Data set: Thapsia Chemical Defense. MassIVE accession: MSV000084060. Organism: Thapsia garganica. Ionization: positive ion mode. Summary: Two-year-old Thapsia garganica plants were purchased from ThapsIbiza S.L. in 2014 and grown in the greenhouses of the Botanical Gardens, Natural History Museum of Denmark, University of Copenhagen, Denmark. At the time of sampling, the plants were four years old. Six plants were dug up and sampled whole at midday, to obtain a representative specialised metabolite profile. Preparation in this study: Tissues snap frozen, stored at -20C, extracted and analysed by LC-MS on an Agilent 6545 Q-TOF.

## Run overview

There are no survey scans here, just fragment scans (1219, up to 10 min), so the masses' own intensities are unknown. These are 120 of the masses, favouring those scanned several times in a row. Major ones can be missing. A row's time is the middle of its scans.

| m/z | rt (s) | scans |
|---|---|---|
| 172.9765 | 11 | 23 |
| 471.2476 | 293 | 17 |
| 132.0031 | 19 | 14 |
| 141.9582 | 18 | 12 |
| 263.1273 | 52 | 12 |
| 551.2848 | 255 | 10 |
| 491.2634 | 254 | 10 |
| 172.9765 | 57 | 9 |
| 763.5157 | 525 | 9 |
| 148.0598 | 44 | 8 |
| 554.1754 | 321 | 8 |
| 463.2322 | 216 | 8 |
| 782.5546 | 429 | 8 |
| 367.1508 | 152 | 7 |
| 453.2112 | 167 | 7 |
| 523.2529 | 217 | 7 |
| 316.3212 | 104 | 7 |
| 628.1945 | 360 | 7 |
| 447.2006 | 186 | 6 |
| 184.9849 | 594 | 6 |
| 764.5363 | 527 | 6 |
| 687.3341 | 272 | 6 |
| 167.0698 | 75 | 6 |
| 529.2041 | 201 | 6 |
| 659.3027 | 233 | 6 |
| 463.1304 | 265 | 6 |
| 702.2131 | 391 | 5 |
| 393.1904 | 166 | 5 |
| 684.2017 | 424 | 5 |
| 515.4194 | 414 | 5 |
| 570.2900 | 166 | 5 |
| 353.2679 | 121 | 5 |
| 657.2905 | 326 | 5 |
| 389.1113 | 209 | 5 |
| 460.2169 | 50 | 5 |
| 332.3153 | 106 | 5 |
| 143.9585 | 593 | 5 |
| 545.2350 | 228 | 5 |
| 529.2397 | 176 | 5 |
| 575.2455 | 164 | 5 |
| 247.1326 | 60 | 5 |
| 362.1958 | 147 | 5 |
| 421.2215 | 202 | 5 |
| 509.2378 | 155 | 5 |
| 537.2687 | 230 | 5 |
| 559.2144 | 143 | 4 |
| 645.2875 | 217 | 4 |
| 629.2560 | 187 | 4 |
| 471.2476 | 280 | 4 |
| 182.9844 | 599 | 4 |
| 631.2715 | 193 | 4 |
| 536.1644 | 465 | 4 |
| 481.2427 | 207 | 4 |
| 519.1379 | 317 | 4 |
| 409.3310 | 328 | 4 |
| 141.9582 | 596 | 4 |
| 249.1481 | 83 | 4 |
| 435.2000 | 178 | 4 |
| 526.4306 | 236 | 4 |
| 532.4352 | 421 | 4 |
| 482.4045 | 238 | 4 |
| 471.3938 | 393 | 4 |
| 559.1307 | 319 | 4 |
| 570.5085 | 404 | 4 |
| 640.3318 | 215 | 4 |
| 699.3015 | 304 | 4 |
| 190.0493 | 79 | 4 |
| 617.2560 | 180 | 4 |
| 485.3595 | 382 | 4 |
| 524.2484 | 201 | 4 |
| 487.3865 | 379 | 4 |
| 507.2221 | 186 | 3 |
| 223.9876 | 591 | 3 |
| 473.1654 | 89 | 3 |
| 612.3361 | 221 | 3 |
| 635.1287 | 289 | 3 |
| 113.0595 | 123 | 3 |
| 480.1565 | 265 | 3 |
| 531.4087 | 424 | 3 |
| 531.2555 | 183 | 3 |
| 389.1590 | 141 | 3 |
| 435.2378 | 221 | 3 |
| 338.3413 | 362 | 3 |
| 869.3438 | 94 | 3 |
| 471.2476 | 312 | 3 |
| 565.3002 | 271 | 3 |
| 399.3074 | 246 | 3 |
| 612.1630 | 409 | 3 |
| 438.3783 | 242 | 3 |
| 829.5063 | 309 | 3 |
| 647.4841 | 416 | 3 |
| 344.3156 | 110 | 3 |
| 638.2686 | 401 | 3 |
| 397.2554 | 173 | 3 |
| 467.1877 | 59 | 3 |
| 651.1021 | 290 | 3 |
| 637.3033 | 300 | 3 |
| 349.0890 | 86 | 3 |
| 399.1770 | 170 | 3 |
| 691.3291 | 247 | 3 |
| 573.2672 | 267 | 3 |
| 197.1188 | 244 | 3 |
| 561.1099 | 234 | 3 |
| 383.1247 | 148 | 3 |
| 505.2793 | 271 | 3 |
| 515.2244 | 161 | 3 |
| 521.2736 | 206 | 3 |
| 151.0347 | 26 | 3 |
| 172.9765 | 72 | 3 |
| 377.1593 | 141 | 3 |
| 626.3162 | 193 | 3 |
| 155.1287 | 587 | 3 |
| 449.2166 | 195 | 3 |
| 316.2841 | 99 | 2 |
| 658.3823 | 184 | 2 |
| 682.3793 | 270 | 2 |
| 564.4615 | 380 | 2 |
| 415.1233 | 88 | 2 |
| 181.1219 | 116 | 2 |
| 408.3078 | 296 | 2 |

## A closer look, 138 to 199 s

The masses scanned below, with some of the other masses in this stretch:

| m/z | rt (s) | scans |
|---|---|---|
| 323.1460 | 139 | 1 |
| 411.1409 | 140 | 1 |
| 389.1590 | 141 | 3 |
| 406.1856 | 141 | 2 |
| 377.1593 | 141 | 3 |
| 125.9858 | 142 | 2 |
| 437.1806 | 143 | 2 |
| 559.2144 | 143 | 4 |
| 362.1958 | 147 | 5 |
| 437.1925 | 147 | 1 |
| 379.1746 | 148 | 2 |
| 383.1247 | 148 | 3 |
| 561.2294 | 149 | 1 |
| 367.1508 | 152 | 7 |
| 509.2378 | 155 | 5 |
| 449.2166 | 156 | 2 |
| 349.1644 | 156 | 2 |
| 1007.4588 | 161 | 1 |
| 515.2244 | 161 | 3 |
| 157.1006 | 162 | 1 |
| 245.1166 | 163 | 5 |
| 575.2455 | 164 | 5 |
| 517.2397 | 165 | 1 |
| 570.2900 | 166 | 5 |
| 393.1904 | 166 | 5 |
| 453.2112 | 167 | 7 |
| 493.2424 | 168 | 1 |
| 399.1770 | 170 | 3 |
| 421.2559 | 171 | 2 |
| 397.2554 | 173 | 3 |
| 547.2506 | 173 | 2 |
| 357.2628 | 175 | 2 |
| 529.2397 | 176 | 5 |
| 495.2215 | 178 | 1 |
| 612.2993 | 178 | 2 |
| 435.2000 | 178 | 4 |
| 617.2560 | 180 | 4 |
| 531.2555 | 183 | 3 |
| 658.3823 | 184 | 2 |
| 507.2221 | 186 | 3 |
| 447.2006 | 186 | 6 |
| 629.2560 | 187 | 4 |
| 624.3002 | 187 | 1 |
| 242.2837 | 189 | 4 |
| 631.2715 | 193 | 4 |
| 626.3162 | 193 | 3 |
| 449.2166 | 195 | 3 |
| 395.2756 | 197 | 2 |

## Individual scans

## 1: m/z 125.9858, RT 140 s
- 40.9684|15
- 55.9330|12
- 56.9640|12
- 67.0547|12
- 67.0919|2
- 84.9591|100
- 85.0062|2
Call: Likely inorganic or metal-containing ion.

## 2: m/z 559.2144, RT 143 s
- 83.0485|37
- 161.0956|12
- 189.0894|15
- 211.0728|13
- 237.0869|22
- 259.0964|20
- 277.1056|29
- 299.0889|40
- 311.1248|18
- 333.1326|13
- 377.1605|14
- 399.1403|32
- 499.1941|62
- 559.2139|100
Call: Likely formula C27H36O11 ([M+Na]+, ion C27H36NaO11+). Likely class: Carboxylic acids and derivatives.
Assigned peaks: 83.0485 = C5H7O+; 161.0956 = C11H13O+; 211.0728 = C12H12NaO2+; 237.0869 = C14H14NaO2+; 259.0964 = C15H15O4+; 333.1326 = C18H21O6+; 377.1605 = C20H25O7+ (loss of C7H11NaO4); 559.2139 = C27H36NaO11+ precursor

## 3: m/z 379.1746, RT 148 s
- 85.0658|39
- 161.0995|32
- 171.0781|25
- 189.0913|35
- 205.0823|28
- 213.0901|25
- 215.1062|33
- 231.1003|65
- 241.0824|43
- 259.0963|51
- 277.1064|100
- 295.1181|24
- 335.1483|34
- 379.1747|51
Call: Likely formula C20H26O7 ([M+H]+, ion C20H27O7+).
Assigned peaks: 189.0913 = C12H13O2+ (loss of C8H14O5); 213.0901 = C14H13O2+ (loss of C6H14O5); 215.1062 = C14H15O2+ (loss of C6H12O5); 231.1003 = C14H15O3+ (loss of C6H12O4); 259.0963 = C15H15O4+ (loss of C5H12O3); 277.1064 = C15H17O5+ (loss of C5H10O2); 295.1181 = C15H19O6+ (loss of C5H8O); 335.1483 = C18H23O6+ (loss of C2H4O); 379.1747 = C20H27O7+ precursor

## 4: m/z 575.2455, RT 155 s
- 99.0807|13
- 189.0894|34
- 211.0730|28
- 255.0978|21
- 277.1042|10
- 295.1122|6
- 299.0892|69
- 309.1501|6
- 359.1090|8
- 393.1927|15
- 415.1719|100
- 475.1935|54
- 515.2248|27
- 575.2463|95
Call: Likely formula C28H40O11 ([M+Na]+, ion C28H40NaO11+). Likely class: Carboxylic acids and derivatives.
Ranked candidates for C28H40O11 [M+Na]+: CC=C(C)C(=O)OC1C(C)=C2C(C1OC(=O)CCCCC)C(C)(OC(C)=O)CC(O)C1(O)C2OC(=O)C1(C)O, p=0.46; other, p=0.54
Assigned peaks: 99.0807 = C6H11O+; 211.0730 = C12H12NaO2+; 255.0978 = C14H16NaO3+; 515.2248 = C26H36NaO9+ (loss of C2H4O2); 575.2463 = C28H40NaO11+ precursor

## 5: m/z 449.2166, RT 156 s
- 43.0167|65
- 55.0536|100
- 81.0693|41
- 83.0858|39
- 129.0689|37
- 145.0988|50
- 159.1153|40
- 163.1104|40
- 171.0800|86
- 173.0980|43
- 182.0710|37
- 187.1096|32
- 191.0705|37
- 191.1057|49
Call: Ion formula C24H33O8+; adduct and structure open.
Assigned peaks: 43.0167 = C2H3O+; 55.0536 = C4H7+; 81.0693 = C6H9+; 83.0858 = C6H11+; 129.0689 = C10H9+; 159.1153 = C12H15+; 163.1104 = C11H15O+; 171.0800 = C12H11O+; 182.0710 = C13H10O+•; 191.0705 = C11H11O3+; 191.1057 = C12H15O2+

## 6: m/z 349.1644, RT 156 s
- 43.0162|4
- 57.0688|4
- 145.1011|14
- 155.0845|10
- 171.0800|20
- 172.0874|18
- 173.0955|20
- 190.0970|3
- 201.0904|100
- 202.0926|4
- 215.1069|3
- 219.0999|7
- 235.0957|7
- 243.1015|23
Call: Tentative composition C19H25O6+.
Assigned peaks: 145.1011 = C11H13+; 155.0845 = C12H11+ (loss of C7H14O6); 171.0800 = C12H11O+ (loss of C7H14O5); 172.0874 = C12H12O+•; 173.0955 = C12H13O+ (loss of C7H12O5); 201.0904 = C13H13O2+ (loss of C6H12O4); 219.0999 = C13H15O3+ (loss of C6H10O3); 235.0957 = C13H15O4+ (loss of C6H10O2); 243.1015 = C15H15O3+ (loss of C4H10O3)

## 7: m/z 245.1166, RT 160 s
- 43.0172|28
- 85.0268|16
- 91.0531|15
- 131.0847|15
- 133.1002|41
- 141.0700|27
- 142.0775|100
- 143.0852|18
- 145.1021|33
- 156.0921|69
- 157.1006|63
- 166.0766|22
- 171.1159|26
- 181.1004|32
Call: Ion formula C15H17O3+; adduct and structure open.
Assigned peaks: 43.0172 = C2H3O+; 91.0531 = C7H7+ (loss of C8H10O3); 131.0847 = C10H11+ (loss of C5H6O3); 133.1002 = C10H13+ (loss of C5H4O3); 141.0700 = C11H9+ (loss of C4H8O3); 142.0775 = C11H10+•; 143.0852 = C11H11+ (loss of C4H6O3); 156.0921 = C12H12+•; 157.1006 = C12H13+ (loss of C3H4O3); 166.0766 = C13H10+•; 171.1159 = C13H15+ (loss of C2H2O3); 181.1004 = C14H13+ (loss of CH2O2 + H2O)

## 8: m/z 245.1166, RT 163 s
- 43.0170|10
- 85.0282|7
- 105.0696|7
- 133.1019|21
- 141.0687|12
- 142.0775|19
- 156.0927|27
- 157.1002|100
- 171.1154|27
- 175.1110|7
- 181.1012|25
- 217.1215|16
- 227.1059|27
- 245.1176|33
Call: Ion formula C15H17O3+; adduct and structure open.
Assigned peaks: 43.0170 = C2H3O+; 85.0282 = C4H5O2+ (loss of C11H12O); 105.0696 = C8H9+ (loss of C7H8O3); 133.1019 = C10H13+ (loss of C5H4O3); 141.0687 = C11H9+ (loss of C4H8O3); 142.0775 = C11H10+•; 156.0927 = C12H12+•; 157.1002 = C12H13+ (loss of C3H4O3); 171.1154 = C13H15+ (loss of C2H2O3); 175.1110 = C12H15O+ (loss of C3H2O2); 181.1012 = C14H13+ (loss of CH2O2 + H2O); 217.1215 = C14H17O2+ (loss of CO); 227.1059 = C15H15O2+ (loss of H2O); 245.1176 = C15H17O3+ precursor

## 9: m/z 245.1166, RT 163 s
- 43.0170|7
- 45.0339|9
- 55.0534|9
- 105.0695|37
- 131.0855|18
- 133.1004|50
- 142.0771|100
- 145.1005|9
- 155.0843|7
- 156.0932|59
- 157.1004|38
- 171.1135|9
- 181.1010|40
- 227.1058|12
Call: Ion formula C15H17O3+; adduct and structure open.
Assigned peaks: 43.0170 = C2H3O+; 45.0339 = C2H5O+; 55.0534 = C4H7+ (loss of C11H10O3); 105.0695 = C8H9+ (loss of C7H8O3); 131.0855 = C10H11+ (loss of C5H6O3); 133.1004 = C10H13+ (loss of C5H4O3); 142.0771 = C11H10+•; 145.1005 = C11H13+ (loss of C4H4O3); 155.0843 = C12H11+ (loss of C3H6O3); 156.0932 = C12H12+•; 157.1004 = C12H13+ (loss of C3H4O3); 181.1010 = C14H13+ (loss of CH2O2 + H2O); 227.1058 = C15H15O2+ (loss of H2O)

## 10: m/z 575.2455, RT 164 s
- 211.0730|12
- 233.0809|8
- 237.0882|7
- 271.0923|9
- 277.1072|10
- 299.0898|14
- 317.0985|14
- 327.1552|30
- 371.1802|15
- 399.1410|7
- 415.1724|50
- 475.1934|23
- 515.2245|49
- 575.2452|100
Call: Likely formula C28H40O11 ([M+Na]+, ion C28H40NaO11+). Likely class: Carboxylic acids and derivatives.
Ranked candidates for C28H40O11 [M+Na]+: CC=C(C)C(=O)OC1C(C)=C2C(C1OC(=O)CCCCC)C(C)(OC(C)=O)CC(O)C1(O)C2OC(=O)C1(C)O, p=0.38; other, p=0.62
Assigned peaks: 211.0730 = C12H12NaO2+; 233.0809 = C13H13O4+; 237.0882 = C14H14NaO2+; 271.0923 = C14H16NaO4+; 277.1072 = C15H17O5+; 317.0985 = C15H18NaO6+; 327.1552 = C18H24NaO4+; 371.1802 = C20H28NaO5+; 399.1410 = C20H24NaO7+ (loss of C8H16O4); 515.2245 = C26H36NaO9+ (loss of C2H4O2); 575.2452 = C28H40NaO11+ precursor

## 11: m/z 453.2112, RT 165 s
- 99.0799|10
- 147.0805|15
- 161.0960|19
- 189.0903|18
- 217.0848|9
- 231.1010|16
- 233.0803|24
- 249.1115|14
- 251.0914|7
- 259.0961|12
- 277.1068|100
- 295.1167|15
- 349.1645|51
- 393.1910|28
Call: Likely formula C23H32O9 ([M+H]+, ion C23H33O9+). Likely class: Prenol lipids.
Assigned peaks: 99.0799 = C6H11O+; 147.0805 = C10H11O+; 161.0960 = C11H13O+; 189.0903 = C12H13O2+; 217.0848 = C13H13O3+; 231.1010 = C14H15O3+; 233.0803 = C13H13O4+; 249.1115 = C14H17O4+; 251.0914 = C13H15O5+; 259.0961 = C15H15O4+ (loss of C8H18O5); 277.1068 = C15H17O5+ (loss of C8H16O4); 295.1167 = C15H19O6+ (loss of C8H14O3); 349.1645 = C19H25O6+ (loss of C4H8O3); 393.1910 = C21H29O7+ (loss of C2H4O2)

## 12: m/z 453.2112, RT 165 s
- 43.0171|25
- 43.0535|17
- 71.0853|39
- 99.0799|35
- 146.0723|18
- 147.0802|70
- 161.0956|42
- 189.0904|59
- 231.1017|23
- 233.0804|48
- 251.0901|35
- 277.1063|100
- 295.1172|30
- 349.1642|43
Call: Likely formula C23H32O9 ([M+H]+, ion C23H33O9+).
Assigned peaks: 43.0171 = C2H3O+; 43.0535 = C3H7+; 71.0853 = C5H11+; 99.0799 = C6H11O+; 146.0723 = C10H10O+•; 147.0802 = C10H11O+; 161.0956 = C11H13O+; 189.0904 = C12H13O2+; 231.1017 = C14H15O3+; 233.0804 = C13H13O4+; 251.0901 = C13H15O5+; 277.1063 = C15H17O5+ (loss of C8H16O4); 295.1172 = C15H19O6+ (loss of C8H14O3); 349.1642 = C19H25O6+ (loss of C4H8O3)

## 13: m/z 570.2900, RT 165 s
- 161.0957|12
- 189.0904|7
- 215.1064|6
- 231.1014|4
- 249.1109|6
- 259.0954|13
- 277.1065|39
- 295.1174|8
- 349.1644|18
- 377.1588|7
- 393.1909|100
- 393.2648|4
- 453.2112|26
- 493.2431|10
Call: Comes out with scan 4, and the two masses fit one molecule, C28H40O11, as [M+Na]+ there and [M+NH4]+ here. So this ion is probably C28H44NO11+.
Ranked candidates for C28H40O11 [M+NH4]+: CC=C(C)C(=O)OC1C(C)=C2C(C1OC(=O)CCCCC)C(C)(OC(C)=O)CC(O)C1(O)C2OC(=O)C1(C)O, p=0.48; other, p=0.52
Assigned peaks: 161.0957 = C11H13O+; 189.0904 = C12H13O2+; 215.1064 = C14H15O2+; 249.1109 = C14H17O4+; 259.0954 = C15H15O4+; 277.1065 = C15H17O5+; 295.1174 = C15H19O6+; 349.1644 = C19H25O6+; 377.1588 = C20H25O7+ (loss of C8H19NO4); 393.1909 = C21H29O7+ (loss of C7H15NO4); 453.2112 = C23H33O9+ (loss of C5H11NO2); 493.2431 = C26H37O9+ (loss of C2H7NO2)

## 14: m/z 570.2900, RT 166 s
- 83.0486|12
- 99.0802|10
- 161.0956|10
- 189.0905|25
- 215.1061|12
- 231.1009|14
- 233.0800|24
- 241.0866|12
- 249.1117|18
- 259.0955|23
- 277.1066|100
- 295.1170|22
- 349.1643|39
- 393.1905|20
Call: Appears at about the same time as scan 4, and the two masses fit one molecule, C28H40O11, as [M+Na]+ there and [M+NH4]+ here. The ion is then C28H44NO11+.
Ranked candidates for C28H40O11 [M+NH4]+: CC=C(C)C(=O)OC1C(C)=C2C(C1OC(=O)CCCCC)C(C)(OC(C)=O)CC(O)C1(O)C2OC(=O)C1(C)O, p=0.18; other, p=0.82
Assigned peaks: 83.0486 = C5H7O+; 99.0802 = C6H11O+; 161.0956 = C11H13O+; 189.0905 = C12H13O2+; 215.1061 = C14H15O2+; 231.1009 = C14H15O3+; 233.0800 = C13H13O4+; 241.0866 = C15H13O3+; 249.1117 = C14H17O4+; 259.0955 = C15H15O4+; 277.1066 = C15H17O5+; 295.1170 = C15H19O6+; 349.1643 = C19H25O6+; 393.1905 = C21H29O7+ (loss of C7H15NO4)

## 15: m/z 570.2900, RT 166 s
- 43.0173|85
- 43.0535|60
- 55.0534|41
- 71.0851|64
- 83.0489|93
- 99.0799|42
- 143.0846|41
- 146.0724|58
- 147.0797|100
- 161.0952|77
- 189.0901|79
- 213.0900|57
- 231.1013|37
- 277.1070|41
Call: Elutes with scan 4, and together they fit one molecule, C28H40O11, as [M+Na]+ there and [M+NH4]+ here. So this ion is probably C28H44NO11+.
Ranked candidates for C28H40O11 [M+NH4]+: CC=C(C)C(=O)OC1C(C)=C2C(C1OC(=O)CCCCC)C(C)(OC(C)=O)CC(O)C1(O)C2OC(=O)C1(C)O, p=0.22; other, p=0.78
Assigned peaks: 43.0173 = C2H3O+; 43.0535 = C3H7+; 55.0534 = C4H7+; 71.0851 = C5H11+; 83.0489 = C5H7O+; 99.0799 = C6H11O+; 143.0846 = C11H11+; 146.0724 = C10H10O+•; 147.0797 = C10H11O+; 161.0952 = C11H13O+; 189.0901 = C12H13O2+; 213.0900 = C14H13O2+; 231.1013 = C14H15O3+; 277.1070 = C15H17O5+

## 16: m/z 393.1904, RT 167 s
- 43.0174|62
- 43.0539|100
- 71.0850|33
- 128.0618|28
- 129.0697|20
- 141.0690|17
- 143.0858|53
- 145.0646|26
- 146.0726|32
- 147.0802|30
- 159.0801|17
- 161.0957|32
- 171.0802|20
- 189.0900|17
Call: Likely formula C21H28O7 ([M+H]+, ion C21H29O7+).
Assigned peaks: 43.0174 = C2H3O+; 43.0539 = C3H7+; 71.0850 = C5H11+; 128.0618 = C10H8+•; 129.0697 = C10H9+; 141.0690 = C11H9+; 143.0858 = C11H11+; 145.0646 = C10H9O+; 146.0726 = C10H10O+•; 147.0802 = C10H11O+; 159.0801 = C11H11O+; 161.0957 = C11H13O+; 171.0802 = C12H11O+; 189.0900 = C12H13O2+

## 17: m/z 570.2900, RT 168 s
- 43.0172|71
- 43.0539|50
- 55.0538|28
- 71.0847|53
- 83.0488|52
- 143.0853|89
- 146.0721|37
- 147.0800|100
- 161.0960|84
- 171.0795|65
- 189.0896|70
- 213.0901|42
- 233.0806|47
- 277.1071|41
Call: This mass peaks at the same time as that of scan 4, and together they fit one molecule, C28H40O11, as [M+Na]+ there and [M+NH4]+ here. The ion is then C28H44NO11+.
Ranked candidates for C28H40O11 [M+NH4]+: CC=C(C)C(=O)OC1C(C)=C2C(C1OC(=O)CCCCC)C(C)(OC(C)=O)CC(O)C1(O)C2OC(=O)C1(C)O, p=0.22; other, p=0.78
Assigned peaks: 43.0172 = C2H3O+; 43.0539 = C3H7+; 55.0538 = C4H7+; 71.0847 = C5H11+; 83.0488 = C5H7O+; 143.0853 = C11H11+; 146.0721 = C10H10O+•; 147.0800 = C10H11O+; 161.0960 = C11H13O+; 171.0795 = C12H11O+; 189.0896 = C12H13O2+; 213.0901 = C14H13O2+; 233.0806 = C13H13O4+; 277.1071 = C15H17O5+

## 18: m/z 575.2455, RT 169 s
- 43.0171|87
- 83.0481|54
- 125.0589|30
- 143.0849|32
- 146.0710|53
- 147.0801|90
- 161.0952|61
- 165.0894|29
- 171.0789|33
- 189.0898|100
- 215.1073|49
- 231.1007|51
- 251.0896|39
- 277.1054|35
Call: Likely formula C28H40O11 ([M+Na]+, ion C28H40NaO11+). Another ion of the same compound would help confirm this.
Assigned peaks: 43.0171 = C2H3O+; 83.0481 = C5H7O+; 125.0589 = C7H9O2+; 143.0849 = C11H11+; 147.0801 = C10H11O+; 161.0952 = C11H13O+; 165.0894 = C10H13O2+; 171.0789 = C12H11O+; 189.0898 = C12H13O2+; 215.1073 = C14H15O2+; 231.1007 = C14H15O3+

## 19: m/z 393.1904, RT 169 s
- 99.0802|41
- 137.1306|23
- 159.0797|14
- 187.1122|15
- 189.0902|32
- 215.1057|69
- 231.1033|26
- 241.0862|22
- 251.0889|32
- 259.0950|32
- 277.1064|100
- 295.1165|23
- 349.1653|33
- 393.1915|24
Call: Tentative composition C21H29O7+.
Assigned peaks: 99.0802 = C6H11O+; 159.0797 = C11H11O+; 187.1122 = C13H15O+; 189.0902 = C12H13O2+; 215.1057 = C14H15O2+ (loss of C7H14O5); 251.0889 = C13H15O5+ (loss of C8H14O2); 259.0950 = C15H15O4+ (loss of C6H14O3); 277.1064 = C15H17O5+ (loss of C6H12O2); 295.1165 = C15H19O6+ (loss of C6H10O); 349.1653 = C19H25O6+ (loss of C2H4O); 393.1915 = C21H29O7+ precursor

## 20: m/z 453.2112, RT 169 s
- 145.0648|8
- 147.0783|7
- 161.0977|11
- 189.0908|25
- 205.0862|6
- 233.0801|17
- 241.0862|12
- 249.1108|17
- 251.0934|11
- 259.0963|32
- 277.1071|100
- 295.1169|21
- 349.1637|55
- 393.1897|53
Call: Likely formula C23H32O9 ([M+H]+, ion C23H33O9+). Likely class: Prenol lipids.
Assigned peaks: 145.0648 = C10H9O+; 189.0908 = C12H13O2+; 205.0862 = C12H13O3+; 233.0801 = C13H13O4+; 241.0862 = C15H13O3+; 249.1108 = C14H17O4+; 259.0963 = C15H15O4+ (loss of C8H18O5); 277.1071 = C15H17O5+ (loss of C8H16O4); 295.1169 = C15H19O6+ (loss of C8H14O3); 349.1637 = C19H25O6+ (loss of C4H8O3); 393.1897 = C21H29O7+ (loss of C2H4O2)

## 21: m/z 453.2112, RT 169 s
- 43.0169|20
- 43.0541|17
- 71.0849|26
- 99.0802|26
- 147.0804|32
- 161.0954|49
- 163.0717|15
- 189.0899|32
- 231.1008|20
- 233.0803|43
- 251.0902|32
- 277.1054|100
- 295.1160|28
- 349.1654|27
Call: Likely formula C23H32O9 ([M+H]+, ion C23H33O9+).
Assigned peaks: 43.0169 = C2H3O+; 43.0541 = C3H7+; 71.0849 = C5H11+; 99.0802 = C6H11O+; 147.0804 = C10H11O+; 161.0954 = C11H13O+; 189.0899 = C12H13O2+; 231.1008 = C14H15O3+; 233.0803 = C13H13O4+; 251.0902 = C13H15O5+; 277.1054 = C15H17O5+ (loss of C8H16O4); 295.1160 = C15H19O6+ (loss of C8H14O3); 349.1654 = C19H25O6+ (loss of C4H8O3)

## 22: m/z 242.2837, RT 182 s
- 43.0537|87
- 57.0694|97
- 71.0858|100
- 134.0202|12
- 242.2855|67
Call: Ion formula C16H36N+; adduct and structure open. Likely class: Organonitrogen compounds.
Assigned peaks: 43.0537 = C3H7+ (loss of C13H29N); 57.0694 = C4H9+ (loss of C12H27N); 71.0858 = C5H11+ (loss of C11H25N); 242.2855 = C16H36N+ precursor

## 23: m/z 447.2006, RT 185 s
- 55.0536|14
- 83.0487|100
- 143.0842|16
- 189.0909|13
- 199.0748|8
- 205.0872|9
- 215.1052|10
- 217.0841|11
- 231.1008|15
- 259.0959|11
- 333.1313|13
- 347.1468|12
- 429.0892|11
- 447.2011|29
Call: Tentative composition C24H31O8+.
Assigned peaks: 55.0536 = C4H7+; 83.0487 = C5H7O+; 143.0842 = C11H11+; 189.0909 = C12H13O2+; 199.0748 = C13H11O2+; 215.1052 = C14H15O2+; 217.0841 = C13H13O3+; 231.1008 = C14H15O3+; 259.0959 = C15H15O4+ (loss of C9H16O4); 333.1313 = C18H21O6+ (loss of C6H10O2); 347.1468 = C19H23O6+ (loss of C5H8O2); 447.2011 = C24H31O8+ precursor

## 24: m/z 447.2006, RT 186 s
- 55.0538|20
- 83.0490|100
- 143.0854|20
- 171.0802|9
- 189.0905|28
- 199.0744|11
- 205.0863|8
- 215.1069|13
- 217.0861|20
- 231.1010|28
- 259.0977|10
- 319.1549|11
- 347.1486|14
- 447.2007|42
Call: Tentative composition C24H31O8+.
Assigned peaks: 55.0538 = C4H7+; 83.0490 = C5H7O+; 143.0854 = C11H11+; 171.0802 = C12H11O+; 189.0905 = C12H13O2+; 199.0744 = C13H11O2+; 205.0863 = C12H13O3+; 215.1069 = C14H15O2+; 217.0861 = C13H13O3+; 231.1010 = C14H15O3+; 259.0977 = C15H15O4+ (loss of C9H16O4); 319.1549 = C18H23O5+ (loss of C6H8O3); 347.1486 = C19H23O6+ (loss of C5H8O2); 447.2007 = C24H31O8+ precursor

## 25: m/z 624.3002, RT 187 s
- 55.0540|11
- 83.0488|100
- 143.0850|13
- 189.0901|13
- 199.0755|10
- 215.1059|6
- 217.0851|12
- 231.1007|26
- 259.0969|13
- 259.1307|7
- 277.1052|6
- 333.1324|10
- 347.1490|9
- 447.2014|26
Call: Likely formula C31H42O12 ([M+NH4]+, ion C31H46NO12+).
Assigned peaks: 55.0540 = C4H7+; 83.0488 = C5H7O+; 143.0850 = C11H11+; 189.0901 = C12H13O2+; 199.0755 = C13H11O2+; 215.1059 = C14H15O2+; 217.0851 = C13H13O3+; 231.1007 = C14H15O3+; 259.0969 = C15H15O4+; 259.1307 = C16H19O3+; 277.1052 = C15H17O5+; 333.1324 = C18H21O6+; 347.1490 = C19H23O6+; 447.2014 = C24H31O8+ (loss of C7H15NO4)

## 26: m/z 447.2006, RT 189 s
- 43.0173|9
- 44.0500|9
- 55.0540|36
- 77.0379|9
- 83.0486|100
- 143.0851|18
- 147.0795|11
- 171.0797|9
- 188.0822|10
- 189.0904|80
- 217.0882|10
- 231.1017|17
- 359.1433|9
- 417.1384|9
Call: Likely formula C24H30O8 ([M+H]+, ion C24H31O8+).
Assigned peaks: 43.0173 = C2H3O+; 55.0540 = C4H7+; 77.0379 = C6H5+; 83.0486 = C5H7O+; 143.0851 = C11H11+; 147.0795 = C10H11O+; 171.0797 = C12H11O+; 188.0822 = C12H12O2+•; 189.0904 = C12H13O2+; 231.1017 = C14H15O3+

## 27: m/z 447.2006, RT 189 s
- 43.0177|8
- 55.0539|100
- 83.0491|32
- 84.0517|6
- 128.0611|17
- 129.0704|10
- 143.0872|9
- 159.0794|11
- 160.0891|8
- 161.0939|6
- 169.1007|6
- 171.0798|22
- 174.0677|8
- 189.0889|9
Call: Likely formula C24H30O8 ([M+H]+, ion C24H31O8+).
Assigned peaks: 43.0177 = C2H3O+; 55.0539 = C4H7+; 83.0491 = C5H7O+; 128.0611 = C10H8+•; 129.0704 = C10H9+; 159.0794 = C11H11O+; 169.1007 = C13H13+; 171.0798 = C12H11O+

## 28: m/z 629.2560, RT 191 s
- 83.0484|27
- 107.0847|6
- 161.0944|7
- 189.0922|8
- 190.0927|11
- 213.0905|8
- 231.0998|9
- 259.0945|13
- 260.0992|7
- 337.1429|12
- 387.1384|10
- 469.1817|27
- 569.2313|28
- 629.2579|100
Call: Elutes with scan 25, and the two masses fit one molecule, C31H42O12, as [M+NH4]+ there and [M+Na]+ here. The ion is then C31H42NaO12+.
Assigned peaks: 83.0484 = C5H7O+; 107.0847 = C8H11+; 161.0944 = C9H14NaO+; 213.0905 = C14H13O2+; 337.1429 = C21H21O4+; 387.1384 = C19H24NaO7+; 569.2313 = C29H38NaO10+ (loss of C2H4O2); 629.2579 = C31H42NaO12+ precursor

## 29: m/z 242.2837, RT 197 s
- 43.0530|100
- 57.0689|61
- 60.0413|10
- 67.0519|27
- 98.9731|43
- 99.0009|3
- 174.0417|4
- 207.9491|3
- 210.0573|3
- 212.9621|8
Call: Ion formula C16H36N+; adduct and structure open. Likely class: Organonitrogen compounds. A better scan would help confirm this.
Assigned peaks: 43.0530 = C3H7+ (loss of C13H29N); 57.0689 = C4H9+ (loss of C12H27N)

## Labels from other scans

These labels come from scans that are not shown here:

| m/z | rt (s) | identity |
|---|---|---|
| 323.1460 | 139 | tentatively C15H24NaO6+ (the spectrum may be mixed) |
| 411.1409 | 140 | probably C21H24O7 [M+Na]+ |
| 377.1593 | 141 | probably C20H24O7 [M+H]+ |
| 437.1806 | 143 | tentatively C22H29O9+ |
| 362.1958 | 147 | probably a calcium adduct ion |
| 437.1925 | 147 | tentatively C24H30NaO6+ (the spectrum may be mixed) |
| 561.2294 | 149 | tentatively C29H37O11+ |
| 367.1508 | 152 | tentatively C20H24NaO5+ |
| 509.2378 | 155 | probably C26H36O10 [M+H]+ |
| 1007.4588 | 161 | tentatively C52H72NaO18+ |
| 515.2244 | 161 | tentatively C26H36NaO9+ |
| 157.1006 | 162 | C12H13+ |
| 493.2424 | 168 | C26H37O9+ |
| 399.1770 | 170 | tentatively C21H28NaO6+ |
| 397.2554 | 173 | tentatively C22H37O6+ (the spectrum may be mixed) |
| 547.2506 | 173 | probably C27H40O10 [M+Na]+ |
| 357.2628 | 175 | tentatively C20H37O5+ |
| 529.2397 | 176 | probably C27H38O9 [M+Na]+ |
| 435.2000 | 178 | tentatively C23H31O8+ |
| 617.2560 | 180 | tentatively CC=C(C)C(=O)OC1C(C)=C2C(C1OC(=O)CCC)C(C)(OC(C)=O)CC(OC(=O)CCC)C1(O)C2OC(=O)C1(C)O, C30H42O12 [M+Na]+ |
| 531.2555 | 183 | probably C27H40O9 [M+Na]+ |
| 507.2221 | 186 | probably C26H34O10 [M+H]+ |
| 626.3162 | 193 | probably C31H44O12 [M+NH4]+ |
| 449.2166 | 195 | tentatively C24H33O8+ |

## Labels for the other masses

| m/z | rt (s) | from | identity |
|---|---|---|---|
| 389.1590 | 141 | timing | probably [M+H]+ of the molecule that gives 411.1409 (C21H24O7) |
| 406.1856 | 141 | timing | probably [M+NH4]+ of the molecule that gives 411.1409 (C21H24O7) |
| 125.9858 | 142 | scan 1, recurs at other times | probably an inorganic or metal-containing ion (perhaps background, or a peak's tail) |
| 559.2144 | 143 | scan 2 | probably C27H36O11 [M+Na]+ |
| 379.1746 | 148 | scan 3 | probably C20H26O7 [M+H]+ |
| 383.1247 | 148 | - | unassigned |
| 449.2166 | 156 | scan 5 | C24H33O8+ |
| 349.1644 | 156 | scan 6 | tentatively C19H25O6+ |
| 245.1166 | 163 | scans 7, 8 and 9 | C15H17O3+ |
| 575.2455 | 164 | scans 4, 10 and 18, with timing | probably [M+Na]+ of the molecule that gives 570.2900 (C28H40O11) |
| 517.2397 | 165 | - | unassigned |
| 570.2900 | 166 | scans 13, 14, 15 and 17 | probably C28H40O11 [M+NH4]+ |
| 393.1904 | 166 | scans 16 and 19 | probably C21H28O7 [M+H]+ |
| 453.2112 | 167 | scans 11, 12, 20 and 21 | probably C23H32O9 [M+H]+ |
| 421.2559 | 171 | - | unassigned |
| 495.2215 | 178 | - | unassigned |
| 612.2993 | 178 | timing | probably [M+NH4]+ of the molecule that gives 617.2560 (C30H42O12) |
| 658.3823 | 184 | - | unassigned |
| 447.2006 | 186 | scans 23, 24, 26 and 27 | probably C24H30O8 [M+H]+ |
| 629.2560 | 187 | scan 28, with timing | probably [M+Na]+ of the molecule that gives 624.3002 (C31H42O12) |
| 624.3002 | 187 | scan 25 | probably C31H42O12 [M+NH4]+ |
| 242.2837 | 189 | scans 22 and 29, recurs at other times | C16H36N+ (perhaps background, or a peak's tail) |
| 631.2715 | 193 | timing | probably [M+Na]+ of the molecule that gives 626.3162 (C31H44O12) |
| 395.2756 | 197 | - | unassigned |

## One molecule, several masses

- At 140 s, 3 masses probably come from one molecule, C21H24O7: 411.1409 [M+Na]+, 389.1590 [M+H]+ and 406.1856 [M+NH4]+.
- At 166 s, 2 masses probably come from one molecule, C28H40O11: 570.2900 [M+NH4]+ and 575.2455 [M+Na]+.
- At 180 s, 2 masses probably come from one molecule, tentatively CC=C(C)C(=O)OC1C(C)=C2C(C1OC(=O)CCC)C(C)(OC(C)=O)CC(OC(=O)CCC)C1(O)C2OC(=O)C1(C)O (C30H42O12): 617.2560 [M+Na]+ and 612.2993 [M+NH4]+.
- At 187 s, 2 masses probably come from one molecule, C31H42O12: 624.3002 [M+NH4]+ and 629.2560 [M+Na]+.
- At 193 s, 2 masses probably come from one molecule, C31H44O12: 626.3162 [M+NH4]+ and 631.2715 [M+Na]+.